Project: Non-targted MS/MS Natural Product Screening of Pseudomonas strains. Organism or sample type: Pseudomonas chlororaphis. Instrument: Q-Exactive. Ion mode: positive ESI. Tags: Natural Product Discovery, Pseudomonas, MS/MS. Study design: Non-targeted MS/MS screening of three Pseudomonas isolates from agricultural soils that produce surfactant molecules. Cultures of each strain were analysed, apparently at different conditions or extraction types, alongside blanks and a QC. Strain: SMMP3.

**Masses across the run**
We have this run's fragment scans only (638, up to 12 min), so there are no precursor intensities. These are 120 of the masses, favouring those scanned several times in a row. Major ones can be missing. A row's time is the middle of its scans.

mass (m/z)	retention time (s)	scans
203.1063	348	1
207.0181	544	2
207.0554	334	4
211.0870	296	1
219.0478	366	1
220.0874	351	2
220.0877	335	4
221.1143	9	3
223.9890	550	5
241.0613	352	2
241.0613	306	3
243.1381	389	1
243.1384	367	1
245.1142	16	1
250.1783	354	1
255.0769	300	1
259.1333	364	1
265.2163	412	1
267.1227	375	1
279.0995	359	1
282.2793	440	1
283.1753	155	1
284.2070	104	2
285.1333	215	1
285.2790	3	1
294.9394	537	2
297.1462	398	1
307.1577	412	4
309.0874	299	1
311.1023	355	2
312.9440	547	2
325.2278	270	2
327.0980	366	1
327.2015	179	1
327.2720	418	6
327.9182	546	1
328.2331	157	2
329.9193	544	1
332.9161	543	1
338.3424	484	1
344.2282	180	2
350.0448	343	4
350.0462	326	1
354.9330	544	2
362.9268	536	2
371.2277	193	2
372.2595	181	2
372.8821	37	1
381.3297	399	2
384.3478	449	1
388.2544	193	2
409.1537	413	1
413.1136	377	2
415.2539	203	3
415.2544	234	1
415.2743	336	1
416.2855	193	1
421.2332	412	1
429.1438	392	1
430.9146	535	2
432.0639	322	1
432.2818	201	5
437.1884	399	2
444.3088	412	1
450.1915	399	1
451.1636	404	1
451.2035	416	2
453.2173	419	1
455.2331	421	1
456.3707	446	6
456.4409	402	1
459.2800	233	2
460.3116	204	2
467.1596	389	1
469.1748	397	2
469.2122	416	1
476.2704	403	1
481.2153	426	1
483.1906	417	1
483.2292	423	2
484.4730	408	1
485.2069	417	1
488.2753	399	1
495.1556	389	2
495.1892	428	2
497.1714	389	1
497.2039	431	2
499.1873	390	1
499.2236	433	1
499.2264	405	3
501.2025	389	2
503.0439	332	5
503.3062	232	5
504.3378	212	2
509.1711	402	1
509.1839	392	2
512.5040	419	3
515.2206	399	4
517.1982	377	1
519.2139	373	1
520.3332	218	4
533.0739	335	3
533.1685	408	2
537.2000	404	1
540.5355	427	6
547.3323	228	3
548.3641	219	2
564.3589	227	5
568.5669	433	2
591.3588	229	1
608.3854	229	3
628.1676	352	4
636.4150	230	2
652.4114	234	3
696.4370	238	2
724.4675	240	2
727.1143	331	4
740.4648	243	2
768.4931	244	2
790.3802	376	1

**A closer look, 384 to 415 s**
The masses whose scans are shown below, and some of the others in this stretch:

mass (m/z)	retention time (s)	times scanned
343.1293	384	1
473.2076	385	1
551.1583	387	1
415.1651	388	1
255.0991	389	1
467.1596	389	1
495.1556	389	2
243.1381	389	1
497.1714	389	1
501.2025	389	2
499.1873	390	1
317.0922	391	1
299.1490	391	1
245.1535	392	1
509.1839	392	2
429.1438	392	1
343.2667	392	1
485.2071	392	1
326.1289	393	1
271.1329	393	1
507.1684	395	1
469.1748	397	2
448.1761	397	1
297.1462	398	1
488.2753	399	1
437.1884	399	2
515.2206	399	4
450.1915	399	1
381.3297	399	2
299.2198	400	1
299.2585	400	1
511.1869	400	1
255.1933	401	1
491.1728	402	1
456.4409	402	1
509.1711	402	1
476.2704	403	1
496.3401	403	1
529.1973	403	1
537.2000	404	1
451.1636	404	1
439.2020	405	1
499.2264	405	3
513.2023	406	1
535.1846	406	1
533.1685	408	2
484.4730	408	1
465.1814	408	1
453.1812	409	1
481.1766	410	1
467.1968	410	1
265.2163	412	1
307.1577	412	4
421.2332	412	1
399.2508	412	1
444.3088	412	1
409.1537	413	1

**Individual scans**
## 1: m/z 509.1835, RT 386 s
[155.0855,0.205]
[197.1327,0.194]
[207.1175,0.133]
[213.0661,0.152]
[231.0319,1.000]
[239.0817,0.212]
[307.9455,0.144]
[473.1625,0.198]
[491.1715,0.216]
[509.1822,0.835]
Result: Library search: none. Candidate ion formulas, none certain: C29H25N4O5+, score 0.11; C28H30ClN2O5+, score 0.10. Precursor loses 2 H2O to 473.1625.

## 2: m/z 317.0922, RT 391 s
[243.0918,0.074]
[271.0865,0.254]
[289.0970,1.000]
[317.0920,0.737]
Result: Likely formula C19H12N2O3 ([M+H]+, ion C19H13N2O3+). Estimated probability 0.99.
Structure candidates for C19H12N2O3 [M+H]+, most likely first: 1-benzoyl-9H-pyrido[3,4-b]indole-3-carboxylic acid, O=C(O)c1cc2c([nH]c3ccccc32)c(C(=O)c2ccccc2)n1 44%; O=Cc1c2[nH]c3ccc(O)cc3c2cc2[nH]c3ccc(O)cc3c12 7%; O=Cc1c2[nH]c3ccc(O)cc3c2cc2[nH]c3c(O)cccc3c12 7%; O=Cc1c2[nH]c3c(O)cccc3c2cc2[nH]c3ccc(O)cc3c12 5%; none of these 37%
Annotated peaks: 317.0920 C19H13N2O3+ precursor; 289.0970 C18H13N2O2+ (CO lost); 243.0918 C17H11N2+ (C2H2O3 lost)

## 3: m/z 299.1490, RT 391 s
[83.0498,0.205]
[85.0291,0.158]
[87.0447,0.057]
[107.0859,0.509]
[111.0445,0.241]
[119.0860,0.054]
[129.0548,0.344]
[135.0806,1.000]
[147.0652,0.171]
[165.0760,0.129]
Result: Likely formula C15H22O6 ([M+H]+, ion C15H23O6+). Estimated probability 0.98.
Structure candidates for C15H22O6 [M+H]+, most likely first: Cc1ccc(C2OCC(O)C(C(O)C(O)CO)O2)cc1C 9%; Cc1ccc(C2OC(CO)C(O)C(C(O)CO)O2)cc1C 8%; Cc1ccc(C2OCC(O)C(C(O)C(O)CO)O2)c(C)c1 6%; none of these 77%
Annotated peaks: 165.0760 C6H13O5+ (C9H10O lost); 147.0652 C6H11O4+ (C9H12O2 lost); 135.0806 C9H11O+ (C6H12O5 lost); 129.0548 C6H9O3+ (C9H14O3 lost); 119.0860 C9H11+ (C6H12O6 lost); 111.0445 C6H7O2+ (C9H16O4 lost); 107.0859 C8H11+ (C7H12O6 lost); 87.0447 C4H7O2+; 85.0291 C4H5O2+; 83.0498 C5H7O+

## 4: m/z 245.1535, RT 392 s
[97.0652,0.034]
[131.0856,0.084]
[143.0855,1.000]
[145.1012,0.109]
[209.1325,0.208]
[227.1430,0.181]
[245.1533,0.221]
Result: The ion is C16H21O2+. Estimated probability 1.00.
Annotated peaks: 245.1533 C16H21O2+ precursor; 227.1430 C16H19O+ (H2O lost); 209.1325 C16H17+ (2 H2O lost); 145.1012 C11H13+ (C5H8O2 lost); 143.0855 C11H11+ (C5H10O2 lost); 131.0856 C10H11+ (C6H10O2 lost)

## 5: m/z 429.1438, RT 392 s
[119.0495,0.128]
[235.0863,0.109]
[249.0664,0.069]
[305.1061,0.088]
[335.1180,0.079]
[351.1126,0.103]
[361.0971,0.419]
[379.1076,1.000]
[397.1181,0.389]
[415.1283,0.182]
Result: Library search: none. Candidate ion formulas, none certain: C17H25N4O7S+, score 0.15. Precursor loses CH4O to 397.1181.

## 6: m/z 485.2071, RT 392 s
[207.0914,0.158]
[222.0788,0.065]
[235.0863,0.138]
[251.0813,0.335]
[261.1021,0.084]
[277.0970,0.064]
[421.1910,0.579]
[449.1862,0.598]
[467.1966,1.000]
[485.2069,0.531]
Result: Likely formula C29H28N2O5 ([M+H]+, ion C29H29N2O5+). Estimated probability 0.76.
Annotated peaks: 485.2069 C29H29N2O5+ precursor; 467.1966 C29H27N2O4+ (H2O lost); 449.1862 C29H25N2O3+ (2 H2O lost); 421.1910 C28H25N2O2+ (CH2O2 + H2O lost); 261.1021 C17H13N2O+

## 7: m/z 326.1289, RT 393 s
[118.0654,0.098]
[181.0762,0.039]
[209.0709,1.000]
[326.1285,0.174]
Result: Likely formula C21H15N3O ([M+H]+, ion C21H16N3O+). Estimated probability 0.96.
Structure candidates for C21H15N3O [M+H]+, most likely first: 4-(1H-indol-3-ylmethyl)-6H-azepino[4,5-b]indol-5-one, O=c1c(Cc2c[nH]c3ccccc23)nccc2c1[nH]c1ccccc12 26%; Cn1cc(C=C(C#N)C(=O)c2c[nH]c3ccccc23)c2ccccc21 5%; none of these 69%
Annotated peaks: 326.1285 C21H16N3O+ precursor; 209.0709 C13H9N2O+ (C8H7N lost); 118.0654 C8H8N+

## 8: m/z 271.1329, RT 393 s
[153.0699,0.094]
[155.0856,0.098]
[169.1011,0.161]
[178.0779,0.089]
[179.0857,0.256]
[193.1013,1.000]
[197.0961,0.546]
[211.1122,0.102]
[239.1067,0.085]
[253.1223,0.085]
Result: The ion is C17H19O3+. Estimated probability 1.00.
Annotated peaks: 253.1223 C17H17O2+ (H2O lost); 239.1067 C16H15O2+ (CH4O lost); 211.1122 C15H15O+ (C2H4O2 lost); 197.0961 C14H13O+ (C3H6O2 lost); 193.1013 C15H13+ (C2H6O3 lost); 179.0857 C14H11+ (C3H8O3 lost); 169.1011 C13H13+ (C4H6O3 lost); 155.0856 C12H11+ (C5H8O3 lost); 153.0699 C12H9+ (C5H10O3 lost)

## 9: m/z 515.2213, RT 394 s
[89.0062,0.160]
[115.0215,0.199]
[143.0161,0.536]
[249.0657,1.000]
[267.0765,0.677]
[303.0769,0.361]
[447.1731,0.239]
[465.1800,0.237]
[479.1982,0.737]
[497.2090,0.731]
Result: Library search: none. No formula scored well.

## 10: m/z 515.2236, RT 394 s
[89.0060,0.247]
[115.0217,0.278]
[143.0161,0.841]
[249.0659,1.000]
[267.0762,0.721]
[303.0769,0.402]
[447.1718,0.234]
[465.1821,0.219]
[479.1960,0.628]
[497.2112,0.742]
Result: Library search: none. No formula scored well.

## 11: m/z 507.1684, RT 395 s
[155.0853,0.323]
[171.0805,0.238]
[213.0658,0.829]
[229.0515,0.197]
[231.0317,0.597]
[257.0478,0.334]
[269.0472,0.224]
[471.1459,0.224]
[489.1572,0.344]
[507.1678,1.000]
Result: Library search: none. Candidate ion formulas, none certain: C26H24FN4O6+, score 0.08.

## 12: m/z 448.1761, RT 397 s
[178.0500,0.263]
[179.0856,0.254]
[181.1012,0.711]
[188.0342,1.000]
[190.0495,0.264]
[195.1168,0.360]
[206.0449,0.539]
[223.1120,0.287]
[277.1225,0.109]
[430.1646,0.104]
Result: Ion formula probably C26H26NO6+. Estimated probability 0.76.
Annotated peaks: 277.1225 C19H17O2+ (C7H9NO4 lost); 223.1120 C16H15O+; 206.0449 C10H8NO4+; 195.1168 C15H15+; 190.0495 C10H8NO3+; 188.0342 C10H6NO3+; 181.1012 C14H13+; 179.0856 C14H11+; 178.0500 C9H8NO3+

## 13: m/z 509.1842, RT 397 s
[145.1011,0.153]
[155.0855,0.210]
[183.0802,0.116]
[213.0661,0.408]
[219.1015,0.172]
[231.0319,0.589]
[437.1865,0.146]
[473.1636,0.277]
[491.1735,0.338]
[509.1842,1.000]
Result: Ion formula probably C28H30ClN2O5+. Estimated probability 0.55.
Annotated peaks: 509.1842 C28H30ClN2O5+ precursor; 491.1735 C28H28ClN2O4+ (H2O lost); 473.1636 C28H26ClN2O3+ (2 H2O lost); 231.0319 C12H8ClN2O+; 219.1015 C13H15O3+; 213.0661 C12H9N2O2+; 183.0802 C13H11O+; 155.0855 C12H11+; 145.1011 C11H13+

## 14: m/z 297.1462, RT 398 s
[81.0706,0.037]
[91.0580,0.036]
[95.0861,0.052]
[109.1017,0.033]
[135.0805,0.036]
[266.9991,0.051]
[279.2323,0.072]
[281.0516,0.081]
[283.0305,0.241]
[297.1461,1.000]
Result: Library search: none. No formula scored well.

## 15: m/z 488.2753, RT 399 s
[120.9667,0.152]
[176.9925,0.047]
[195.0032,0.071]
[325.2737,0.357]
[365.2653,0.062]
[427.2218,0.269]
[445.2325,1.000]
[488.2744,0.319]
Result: Likely formula C22H44NO7P ([M+Na]+, ion C22H44NNaO7P+). Estimated probability 0.99. Class: Glycerophospholipids.
Annotated peaks: 488.2744 C22H44NNaO7P+ precursor; 445.2325 C20H39NaO7P+ (C2H5N lost); 427.2218 C20H37NaO6P+ (C2H7NO lost); 195.0032 C3H9NaO6P+; 176.9925 C3H7NaO5P+

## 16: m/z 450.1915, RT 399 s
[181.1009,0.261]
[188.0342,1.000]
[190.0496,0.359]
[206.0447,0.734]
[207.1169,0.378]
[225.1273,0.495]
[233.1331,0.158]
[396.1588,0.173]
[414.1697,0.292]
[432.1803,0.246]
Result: Likely formula C26H27NO6 ([M+H]+, ion C26H28NO6+). Estimated probability 0.81.
Annotated peaks: 396.1588 C23H24O6+•; 233.1331 C18H17+; 225.1273 C16H17O+; 207.1169 C16H15+; 206.0447 C10H8NO4+; 190.0496 C10H8NO3+; 188.0342 C10H6NO3+; 181.1009 C14H13+

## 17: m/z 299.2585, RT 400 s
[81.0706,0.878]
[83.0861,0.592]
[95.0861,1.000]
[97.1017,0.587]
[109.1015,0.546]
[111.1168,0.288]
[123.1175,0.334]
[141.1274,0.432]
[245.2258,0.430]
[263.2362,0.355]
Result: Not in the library, but it fragments like FA 18:2 offset by +18.0106 = +H2O. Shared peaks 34, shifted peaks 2. Ion formula C18H35O3+. Most simply water added: a hydrated form, or a less dehydrated ion of the same compound, position undetermined. Treat the relationship as a lead only.
Annotated peaks: 141.1274 C9H17O+ (C9H18O2 lost); 123.1175 C9H15+ (C9H20O3 lost); 111.1168 C8H15+ (C10H20O3 lost); 109.1015 C8H13+ (C10H22O3 lost); 97.1017 C7H13+; 95.0861 C7H11+; 83.0861 C6H11+; 81.0706 C6H9+

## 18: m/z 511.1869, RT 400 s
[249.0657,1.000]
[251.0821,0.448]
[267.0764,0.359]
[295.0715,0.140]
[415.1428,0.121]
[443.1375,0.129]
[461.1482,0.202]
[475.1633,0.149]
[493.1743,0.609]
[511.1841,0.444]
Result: Ion formula probably C30H27N2O6+. Another ion of the same compound would help confirm this.

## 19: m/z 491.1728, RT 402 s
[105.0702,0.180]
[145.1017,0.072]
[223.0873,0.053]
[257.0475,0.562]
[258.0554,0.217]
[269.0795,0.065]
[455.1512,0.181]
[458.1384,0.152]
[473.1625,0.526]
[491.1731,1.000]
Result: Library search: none. Candidate ion formulas, none certain: C24H28N4NaO4S+, score 0.16. Precursor loses H2O to 473.1625.

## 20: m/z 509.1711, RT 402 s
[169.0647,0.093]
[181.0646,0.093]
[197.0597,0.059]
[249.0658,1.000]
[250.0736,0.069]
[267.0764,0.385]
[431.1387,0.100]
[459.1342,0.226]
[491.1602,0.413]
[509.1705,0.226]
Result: Ion formula probably C30H25N2O6+. Estimated probability 0.72.
Annotated peaks: 509.1705 C30H25N2O6+ precursor; 491.1602 C30H23N2O5+ (H2O lost); 459.1342 C29H19N2O4+; 431.1387 C25H21NO6+•; 267.0764 C15H11N2O3+; 249.0658 C15H9N2O2+; 197.0597 C13H9O2+; 181.0646 C13H9O+; 169.0647 C12H9O+

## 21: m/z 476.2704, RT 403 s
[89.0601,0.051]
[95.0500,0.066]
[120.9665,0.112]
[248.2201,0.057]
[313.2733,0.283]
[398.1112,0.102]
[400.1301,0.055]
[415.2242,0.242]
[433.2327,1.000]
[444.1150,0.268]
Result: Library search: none. No formula scored well.

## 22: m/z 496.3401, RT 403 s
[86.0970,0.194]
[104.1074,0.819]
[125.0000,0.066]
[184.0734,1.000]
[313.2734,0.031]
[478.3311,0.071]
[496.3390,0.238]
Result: [M+H]+ of LPC 16:0, C24H50NO7P (rule-based lipid annotation).
Annotated peaks: 496.3390 C24H51NO7P+ precursor; 478.3311 C24H49NO6P+ (H2O lost); 184.0734 C5H15NO4P+; 125.0000 C2H6O4P+; 104.1074 C5H14NO+; 86.0970 C5H12N+

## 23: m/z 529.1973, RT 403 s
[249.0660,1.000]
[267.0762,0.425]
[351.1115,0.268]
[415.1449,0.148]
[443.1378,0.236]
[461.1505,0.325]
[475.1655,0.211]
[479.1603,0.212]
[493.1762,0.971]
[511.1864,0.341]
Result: Ion formula probably C30H29N2O7+. Estimated probability 0.79.
Annotated peaks: 511.1864 C30H27N2O6+ (H2O lost); 493.1762 C30H25N2O5+ (2 H2O lost); 479.1603 C29H23N2O5+; 475.1655 C30H23N2O4+ (3 H2O lost); 461.1505 C29H21N2O4+; 443.1378 C26H21NO6+•; 415.1449 C28H19N2O2+; 351.1115 C20H17NO5+•; 249.0660 C15H9N2O2+

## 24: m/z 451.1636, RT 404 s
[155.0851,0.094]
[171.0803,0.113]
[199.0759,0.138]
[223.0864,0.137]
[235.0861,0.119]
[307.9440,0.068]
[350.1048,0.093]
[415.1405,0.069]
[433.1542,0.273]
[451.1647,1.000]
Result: Level 4: C18H20F2N8O4 | [M+H]+.
Annotated peaks: 451.1647 C18H21F2N8O4+ precursor; 433.1542 C18H19F2N8O3+ (H2O lost); 415.1405 C18H18FN7O4+•

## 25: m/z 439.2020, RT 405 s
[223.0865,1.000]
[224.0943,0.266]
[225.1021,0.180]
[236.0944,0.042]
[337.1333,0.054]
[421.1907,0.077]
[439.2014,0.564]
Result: Ion formula probably C28H27N2O3+. Estimated probability 0.68.
Annotated peaks: 439.2014 C28H27N2O3+ precursor; 225.1021 C14H13N2O+; 224.0943 C14H12N2O+•; 223.0865 C14H11N2O+

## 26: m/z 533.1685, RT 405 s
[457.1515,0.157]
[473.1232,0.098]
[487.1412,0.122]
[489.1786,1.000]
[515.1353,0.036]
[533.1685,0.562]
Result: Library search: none. Candidate ion formulas, none certain: C30H26N2NaO6+, score 0.11. Precursor loses CO2 to 489.1786.

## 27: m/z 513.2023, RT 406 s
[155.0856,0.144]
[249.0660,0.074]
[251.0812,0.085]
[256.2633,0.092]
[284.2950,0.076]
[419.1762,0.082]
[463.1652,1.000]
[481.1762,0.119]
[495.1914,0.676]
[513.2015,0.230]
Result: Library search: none. Candidate ion formulas, none certain: C22H33N4O8S+, score 0.21. Precursor loses CH4O to 481.1762.

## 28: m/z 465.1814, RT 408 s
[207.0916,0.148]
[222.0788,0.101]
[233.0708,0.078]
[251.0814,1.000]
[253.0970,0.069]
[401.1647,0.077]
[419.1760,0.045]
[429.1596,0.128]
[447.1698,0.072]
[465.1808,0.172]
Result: Ion formula probably C29H25N2O4+. Estimated probability 0.51.
Annotated peaks: 465.1808 C29H25N2O4+ precursor; 429.1596 C29H21N2O2+ (2 H2O lost); 419.1760 C28H23N2O2+ (CH2O2 lost); 401.1647 C28H21N2O+ (CH2O2 + H2O lost); 251.0814 C15H11N2O2+; 233.0708 C15H9N2O+; 222.0788 C14H10N2O+•; 207.0916 C14H11N2+

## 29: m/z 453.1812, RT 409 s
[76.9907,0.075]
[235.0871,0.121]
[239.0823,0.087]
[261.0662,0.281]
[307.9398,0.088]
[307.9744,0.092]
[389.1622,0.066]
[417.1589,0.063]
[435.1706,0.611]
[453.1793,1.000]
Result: Formula C21H21FN8O3 ([M+H]+), rings plus double bonds: 15. No structure assigned.
Annotated peaks: 453.1793 C21H22FN8O3+ precursor; 435.1706 C21H20FN8O2+ (H2O lost); 417.1589 C21H18FN8O+ (2 H2O lost); 239.0823 C14H11N2O2+; 235.0871 C15H11N2O+

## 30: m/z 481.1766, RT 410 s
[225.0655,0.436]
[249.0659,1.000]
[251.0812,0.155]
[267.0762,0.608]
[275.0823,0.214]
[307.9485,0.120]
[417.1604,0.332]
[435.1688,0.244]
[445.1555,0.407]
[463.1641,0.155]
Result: Likely formula C29H24N2O5 ([M+H]+, ion C29H25N2O5+). Estimated probability 0.82.
Annotated peaks: 445.1555 C29H21N2O3+ (2 H2O lost); 417.1604 C28H21N2O2+ (CH2O2 + H2O lost); 275.0823 C17H11N2O2+; 249.0659 C15H9N2O2+

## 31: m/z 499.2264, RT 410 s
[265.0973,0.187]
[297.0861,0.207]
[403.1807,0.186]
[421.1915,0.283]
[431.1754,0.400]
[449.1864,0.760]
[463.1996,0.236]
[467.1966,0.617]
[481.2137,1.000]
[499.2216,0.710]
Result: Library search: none. No formula scored well.

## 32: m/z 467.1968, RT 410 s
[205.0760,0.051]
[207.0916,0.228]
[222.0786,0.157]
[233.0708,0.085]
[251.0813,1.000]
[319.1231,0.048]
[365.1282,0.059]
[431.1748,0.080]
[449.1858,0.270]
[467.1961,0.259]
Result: Ion formula probably C29H27N2O4+.

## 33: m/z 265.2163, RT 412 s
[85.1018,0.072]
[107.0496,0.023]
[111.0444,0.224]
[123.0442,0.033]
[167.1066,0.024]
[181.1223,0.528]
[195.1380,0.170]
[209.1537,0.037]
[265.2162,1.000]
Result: The ion is C17H29O2+. Estimated probability 1.00. Class: Phenols.
Annotated peaks: 265.2162 C17H29O2+ precursor; 209.1537 C13H21O2+ (C4H8 lost); 195.1380 C12H19O2+ (C5H10 lost); 181.1223 C11H17O2+ (C6H12 lost); 167.1066 C10H15O2+ (C7H14 lost); 123.0442 C7H7O2+ (C10H22 lost); 111.0444 C6H7O2+ (C11H22 lost); 107.0496 C7H7O+ (C10H22O lost); 85.1018 C6H13+ (C11H16O2 lost)

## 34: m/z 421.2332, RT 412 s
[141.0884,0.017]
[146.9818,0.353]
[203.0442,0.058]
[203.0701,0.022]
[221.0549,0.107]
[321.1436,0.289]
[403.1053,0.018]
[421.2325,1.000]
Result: Likely formula C18H39O7P ([M+Na]+, ion C18H39NaO7P+). Estimated probability 1.00. Class: Organic phosphoric acids and derivatives.
Structure candidates for C18H39O7P [M+Na]+, most likely first: Tri(butoxyethyl)phosphate, CCCCOCCOP(=O)(OCCOCCCC)OCCOCCCC 17%; none of these 83%
Annotated peaks: 421.2325 C18H39NaO7P+ precursor; 321.1436 C12H27NaO6P+ (C6H12O lost); 221.0549 C6H15NaO5P+; 203.0442 C6H13NaO4P+; 146.9818 C2H5NaO4P+; 141.0884 C6H14NaO2+

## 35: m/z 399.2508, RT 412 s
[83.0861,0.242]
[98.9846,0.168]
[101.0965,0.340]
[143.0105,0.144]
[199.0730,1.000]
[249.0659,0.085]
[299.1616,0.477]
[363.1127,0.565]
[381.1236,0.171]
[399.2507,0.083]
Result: Appears at about the same time as scan 34, and the two masses fit one molecule, C18H39O7P, as [M+Na]+ there and [M+H]+ here. Best structure, with high confidence: Tri(butoxyethyl)phosphate, CCCCOCCOP(=O)(OCCOCCCC)OCCOCCCC (C18H39O7P, [M+H]+). Estimated probability 0.91. Class: Organic phosphoric acids and derivatives.
Structure candidates for C18H39O7P [M+H]+, most likely first: Tri(butoxyethyl)phosphate, CCCCOCCOP(=O)(OCCOCCCC)OCCOCCCC 91%; none of these 9%
Annotated peaks: 399.2507 C18H40O7P+ precursor; 199.0730 C6H16O5P+; 143.0105 C2H8O5P+; 101.0965 C6H13O+ (piece *CCOCCCC); 98.9846 H4O4P+; 83.0861 C6H11+

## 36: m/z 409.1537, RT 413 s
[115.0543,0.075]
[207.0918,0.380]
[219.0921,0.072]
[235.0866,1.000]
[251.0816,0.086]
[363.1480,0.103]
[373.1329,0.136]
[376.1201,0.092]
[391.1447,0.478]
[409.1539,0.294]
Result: Best formula C19H17FN8O2 as [M+H]+; not identified further.
Annotated peaks: 409.1539 C19H18FN8O2+ precursor; 391.1447 C19H16FN8O+ (H2O lost); 373.1329 C19H14FN8+ (2 H2O lost); 363.1480 C18H16FN8+ (CH2O2 lost); 219.0921 C15H11N2+ (C4H7FN6O2 lost); 207.0918 C14H11N2+; 115.0543 C9H7+

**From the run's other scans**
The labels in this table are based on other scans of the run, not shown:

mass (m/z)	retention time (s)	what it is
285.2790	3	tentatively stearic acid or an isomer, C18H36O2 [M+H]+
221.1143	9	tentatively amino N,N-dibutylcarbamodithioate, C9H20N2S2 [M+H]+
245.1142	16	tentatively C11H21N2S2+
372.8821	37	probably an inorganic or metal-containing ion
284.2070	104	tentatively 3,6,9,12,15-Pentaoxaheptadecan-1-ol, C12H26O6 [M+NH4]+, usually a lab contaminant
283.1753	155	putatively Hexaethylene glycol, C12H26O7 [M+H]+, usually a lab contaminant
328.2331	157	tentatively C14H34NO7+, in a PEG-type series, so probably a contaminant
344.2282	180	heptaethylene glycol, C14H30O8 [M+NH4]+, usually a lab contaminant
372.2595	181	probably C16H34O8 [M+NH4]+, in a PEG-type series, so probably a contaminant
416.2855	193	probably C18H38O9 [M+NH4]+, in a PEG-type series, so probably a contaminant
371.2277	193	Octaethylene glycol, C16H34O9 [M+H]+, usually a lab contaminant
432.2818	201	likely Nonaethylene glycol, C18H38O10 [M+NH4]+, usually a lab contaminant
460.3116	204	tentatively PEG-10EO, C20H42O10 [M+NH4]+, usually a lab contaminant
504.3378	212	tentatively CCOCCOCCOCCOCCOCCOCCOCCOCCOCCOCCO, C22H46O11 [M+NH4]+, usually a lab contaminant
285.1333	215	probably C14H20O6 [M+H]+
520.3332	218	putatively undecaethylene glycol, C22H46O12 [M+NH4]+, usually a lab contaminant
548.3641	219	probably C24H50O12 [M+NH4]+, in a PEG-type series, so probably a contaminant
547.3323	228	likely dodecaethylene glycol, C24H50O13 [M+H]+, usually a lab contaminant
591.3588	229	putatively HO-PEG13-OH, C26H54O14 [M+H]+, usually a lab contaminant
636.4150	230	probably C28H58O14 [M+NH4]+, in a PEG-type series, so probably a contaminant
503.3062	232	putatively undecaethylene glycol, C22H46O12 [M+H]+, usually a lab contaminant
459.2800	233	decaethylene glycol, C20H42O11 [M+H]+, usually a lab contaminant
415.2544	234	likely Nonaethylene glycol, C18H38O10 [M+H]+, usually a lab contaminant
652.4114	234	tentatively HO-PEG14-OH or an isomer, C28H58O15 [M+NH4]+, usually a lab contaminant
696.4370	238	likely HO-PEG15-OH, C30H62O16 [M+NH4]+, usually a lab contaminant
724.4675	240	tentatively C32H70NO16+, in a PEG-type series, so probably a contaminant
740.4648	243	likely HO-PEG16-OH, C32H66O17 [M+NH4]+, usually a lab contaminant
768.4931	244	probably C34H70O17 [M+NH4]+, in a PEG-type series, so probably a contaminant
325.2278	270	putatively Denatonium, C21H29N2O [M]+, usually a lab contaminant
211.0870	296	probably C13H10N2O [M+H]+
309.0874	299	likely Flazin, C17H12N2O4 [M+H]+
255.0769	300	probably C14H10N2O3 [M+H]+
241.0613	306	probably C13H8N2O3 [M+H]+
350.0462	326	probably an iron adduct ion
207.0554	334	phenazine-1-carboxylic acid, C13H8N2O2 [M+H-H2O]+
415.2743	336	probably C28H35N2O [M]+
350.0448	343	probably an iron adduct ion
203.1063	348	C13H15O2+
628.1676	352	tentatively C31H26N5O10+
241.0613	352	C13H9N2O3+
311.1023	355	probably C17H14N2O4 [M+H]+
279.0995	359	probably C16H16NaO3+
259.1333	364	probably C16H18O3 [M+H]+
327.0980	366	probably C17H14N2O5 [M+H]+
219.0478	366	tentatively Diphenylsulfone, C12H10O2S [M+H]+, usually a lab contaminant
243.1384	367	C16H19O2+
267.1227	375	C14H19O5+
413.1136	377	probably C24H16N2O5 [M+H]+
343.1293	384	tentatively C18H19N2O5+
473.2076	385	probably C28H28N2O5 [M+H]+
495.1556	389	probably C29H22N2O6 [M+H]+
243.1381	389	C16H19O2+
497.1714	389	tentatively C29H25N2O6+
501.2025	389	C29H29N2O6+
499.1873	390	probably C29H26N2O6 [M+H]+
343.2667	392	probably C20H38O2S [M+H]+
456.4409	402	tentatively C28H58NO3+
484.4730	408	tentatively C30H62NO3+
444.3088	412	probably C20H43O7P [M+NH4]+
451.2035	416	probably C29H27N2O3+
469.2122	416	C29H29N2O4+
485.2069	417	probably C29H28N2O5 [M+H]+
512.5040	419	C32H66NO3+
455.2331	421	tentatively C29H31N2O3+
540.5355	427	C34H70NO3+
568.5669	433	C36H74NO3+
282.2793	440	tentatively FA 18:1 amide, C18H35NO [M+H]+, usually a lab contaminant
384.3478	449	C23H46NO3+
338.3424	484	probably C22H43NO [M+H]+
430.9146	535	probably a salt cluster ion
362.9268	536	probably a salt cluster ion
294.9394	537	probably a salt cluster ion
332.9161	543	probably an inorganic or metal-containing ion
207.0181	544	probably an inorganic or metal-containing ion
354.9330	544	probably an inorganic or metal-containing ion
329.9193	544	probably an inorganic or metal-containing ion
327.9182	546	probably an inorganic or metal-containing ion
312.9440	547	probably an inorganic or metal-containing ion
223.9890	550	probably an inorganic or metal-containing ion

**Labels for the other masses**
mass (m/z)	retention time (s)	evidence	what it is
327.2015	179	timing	probably [M+H]+ of the molecule that gives 344.2282 (heptaethylene glycol), usually a lab contaminant
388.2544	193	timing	probably [M+NH4]+ of the molecule that gives 371.2277 (Octaethylene glycol), usually a lab contaminant
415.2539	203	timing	probably [M+H]+ of the molecule that gives 432.2818 (likely Nonaethylene glycol), usually a lab contaminant
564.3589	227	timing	probably [M+NH4]+ of the molecule that gives 547.3323 (likely dodecaethylene glycol), usually a lab contaminant
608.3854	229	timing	probably [M+NH4]+ of the molecule that gives 591.3588 (putatively HO-PEG13-OH), usually a lab contaminant
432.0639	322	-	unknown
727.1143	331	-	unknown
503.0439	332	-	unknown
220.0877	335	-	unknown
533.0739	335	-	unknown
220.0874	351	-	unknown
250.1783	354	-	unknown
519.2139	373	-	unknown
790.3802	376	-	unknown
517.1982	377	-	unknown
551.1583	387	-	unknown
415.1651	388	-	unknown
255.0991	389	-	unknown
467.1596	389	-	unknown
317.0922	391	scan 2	probably C19H12N2O3 [M+H]+
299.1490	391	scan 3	probably C15H22O6 [M+H]+
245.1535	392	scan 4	C16H21O2+
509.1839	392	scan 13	tentatively C28H30ClN2O5+
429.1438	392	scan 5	unknown
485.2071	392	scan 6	probably C29H28N2O5 [M+H]+
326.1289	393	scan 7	probably C21H15N3O [M+H]+
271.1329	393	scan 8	C17H19O3+
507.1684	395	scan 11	unknown
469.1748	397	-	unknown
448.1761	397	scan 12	tentatively C26H26NO6+
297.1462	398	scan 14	unknown
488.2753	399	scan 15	probably C22H44NO7P [M+Na]+
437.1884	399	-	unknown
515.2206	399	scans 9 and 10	unknown
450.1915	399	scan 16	probably C26H27NO6 [M+H]+
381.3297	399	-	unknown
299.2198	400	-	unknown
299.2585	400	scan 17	C18H35O3+
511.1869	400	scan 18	tentatively C30H27N2O6+
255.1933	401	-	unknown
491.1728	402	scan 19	unknown
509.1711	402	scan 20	tentatively C30H25N2O6+
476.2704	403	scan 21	unknown
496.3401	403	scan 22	LPC 16:0, C24H50NO7P [M+H]+
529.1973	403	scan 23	tentatively C30H29N2O7+
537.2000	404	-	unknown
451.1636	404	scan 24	probably C18H20F2N8O4 [M+H]+
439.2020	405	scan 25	tentatively C28H27N2O3+
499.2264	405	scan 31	unknown
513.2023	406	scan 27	unknown
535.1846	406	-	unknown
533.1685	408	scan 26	unknown
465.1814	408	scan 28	tentatively C29H25N2O4+
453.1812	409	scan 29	probably C21H21FN8O3 [M+H]+
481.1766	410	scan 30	probably C29H24N2O5 [M+H]+
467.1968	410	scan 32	tentatively C29H27N2O4+
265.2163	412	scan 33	C17H29O2+
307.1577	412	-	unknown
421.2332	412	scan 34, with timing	probably [M+Na]+ of the molecule that gives 399.2508 (Tri(butoxyethyl)phosphate), usually a lab contaminant
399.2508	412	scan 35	Tri(butoxyethyl)phosphate, C18H39O7P [M+H]+, usually a lab contaminant
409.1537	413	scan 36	probably C19H17FN8O2 [M+H]+
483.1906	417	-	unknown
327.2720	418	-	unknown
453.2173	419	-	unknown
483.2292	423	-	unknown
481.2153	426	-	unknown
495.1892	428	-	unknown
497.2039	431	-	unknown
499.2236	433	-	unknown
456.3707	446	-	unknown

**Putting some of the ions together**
- At 180 s, 2 masses probably come from one molecule, heptaethylene glycol (C14H30O8), usually a lab contaminant: 344.2282 [M+NH4]+ and 327.2015 [M+H]+.
- At 193 s, 2 masses probably come from one molecule, Octaethylene glycol (C16H34O9), usually a lab contaminant: 371.2277 [M+H]+ and 388.2544 [M+NH4]+.
- At 201 s, 2 masses probably come from one molecule, likely Nonaethylene glycol (C18H38O10), usually a lab contaminant: 432.2818 [M+NH4]+ and 415.2539 [M+H]+.
- At 228 s, 2 masses probably come from one molecule, likely dodecaethylene glycol (C24H50O13), usually a lab contaminant: 547.3323 [M+H]+ and 564.3589 [M+NH4]+.
- At 229 s, 2 masses probably come from one molecule, putatively HO-PEG13-OH (C26H54O14), usually a lab contaminant: 591.3588 [M+H]+ and 608.3854 [M+NH4]+.
- At 412 s, 2 masses probably come from one molecule, Tri(butoxyethyl)phosphate (C18H39O7P), usually a lab contaminant: 399.2508 [M+H]+ and 421.2332 [M+Na]+.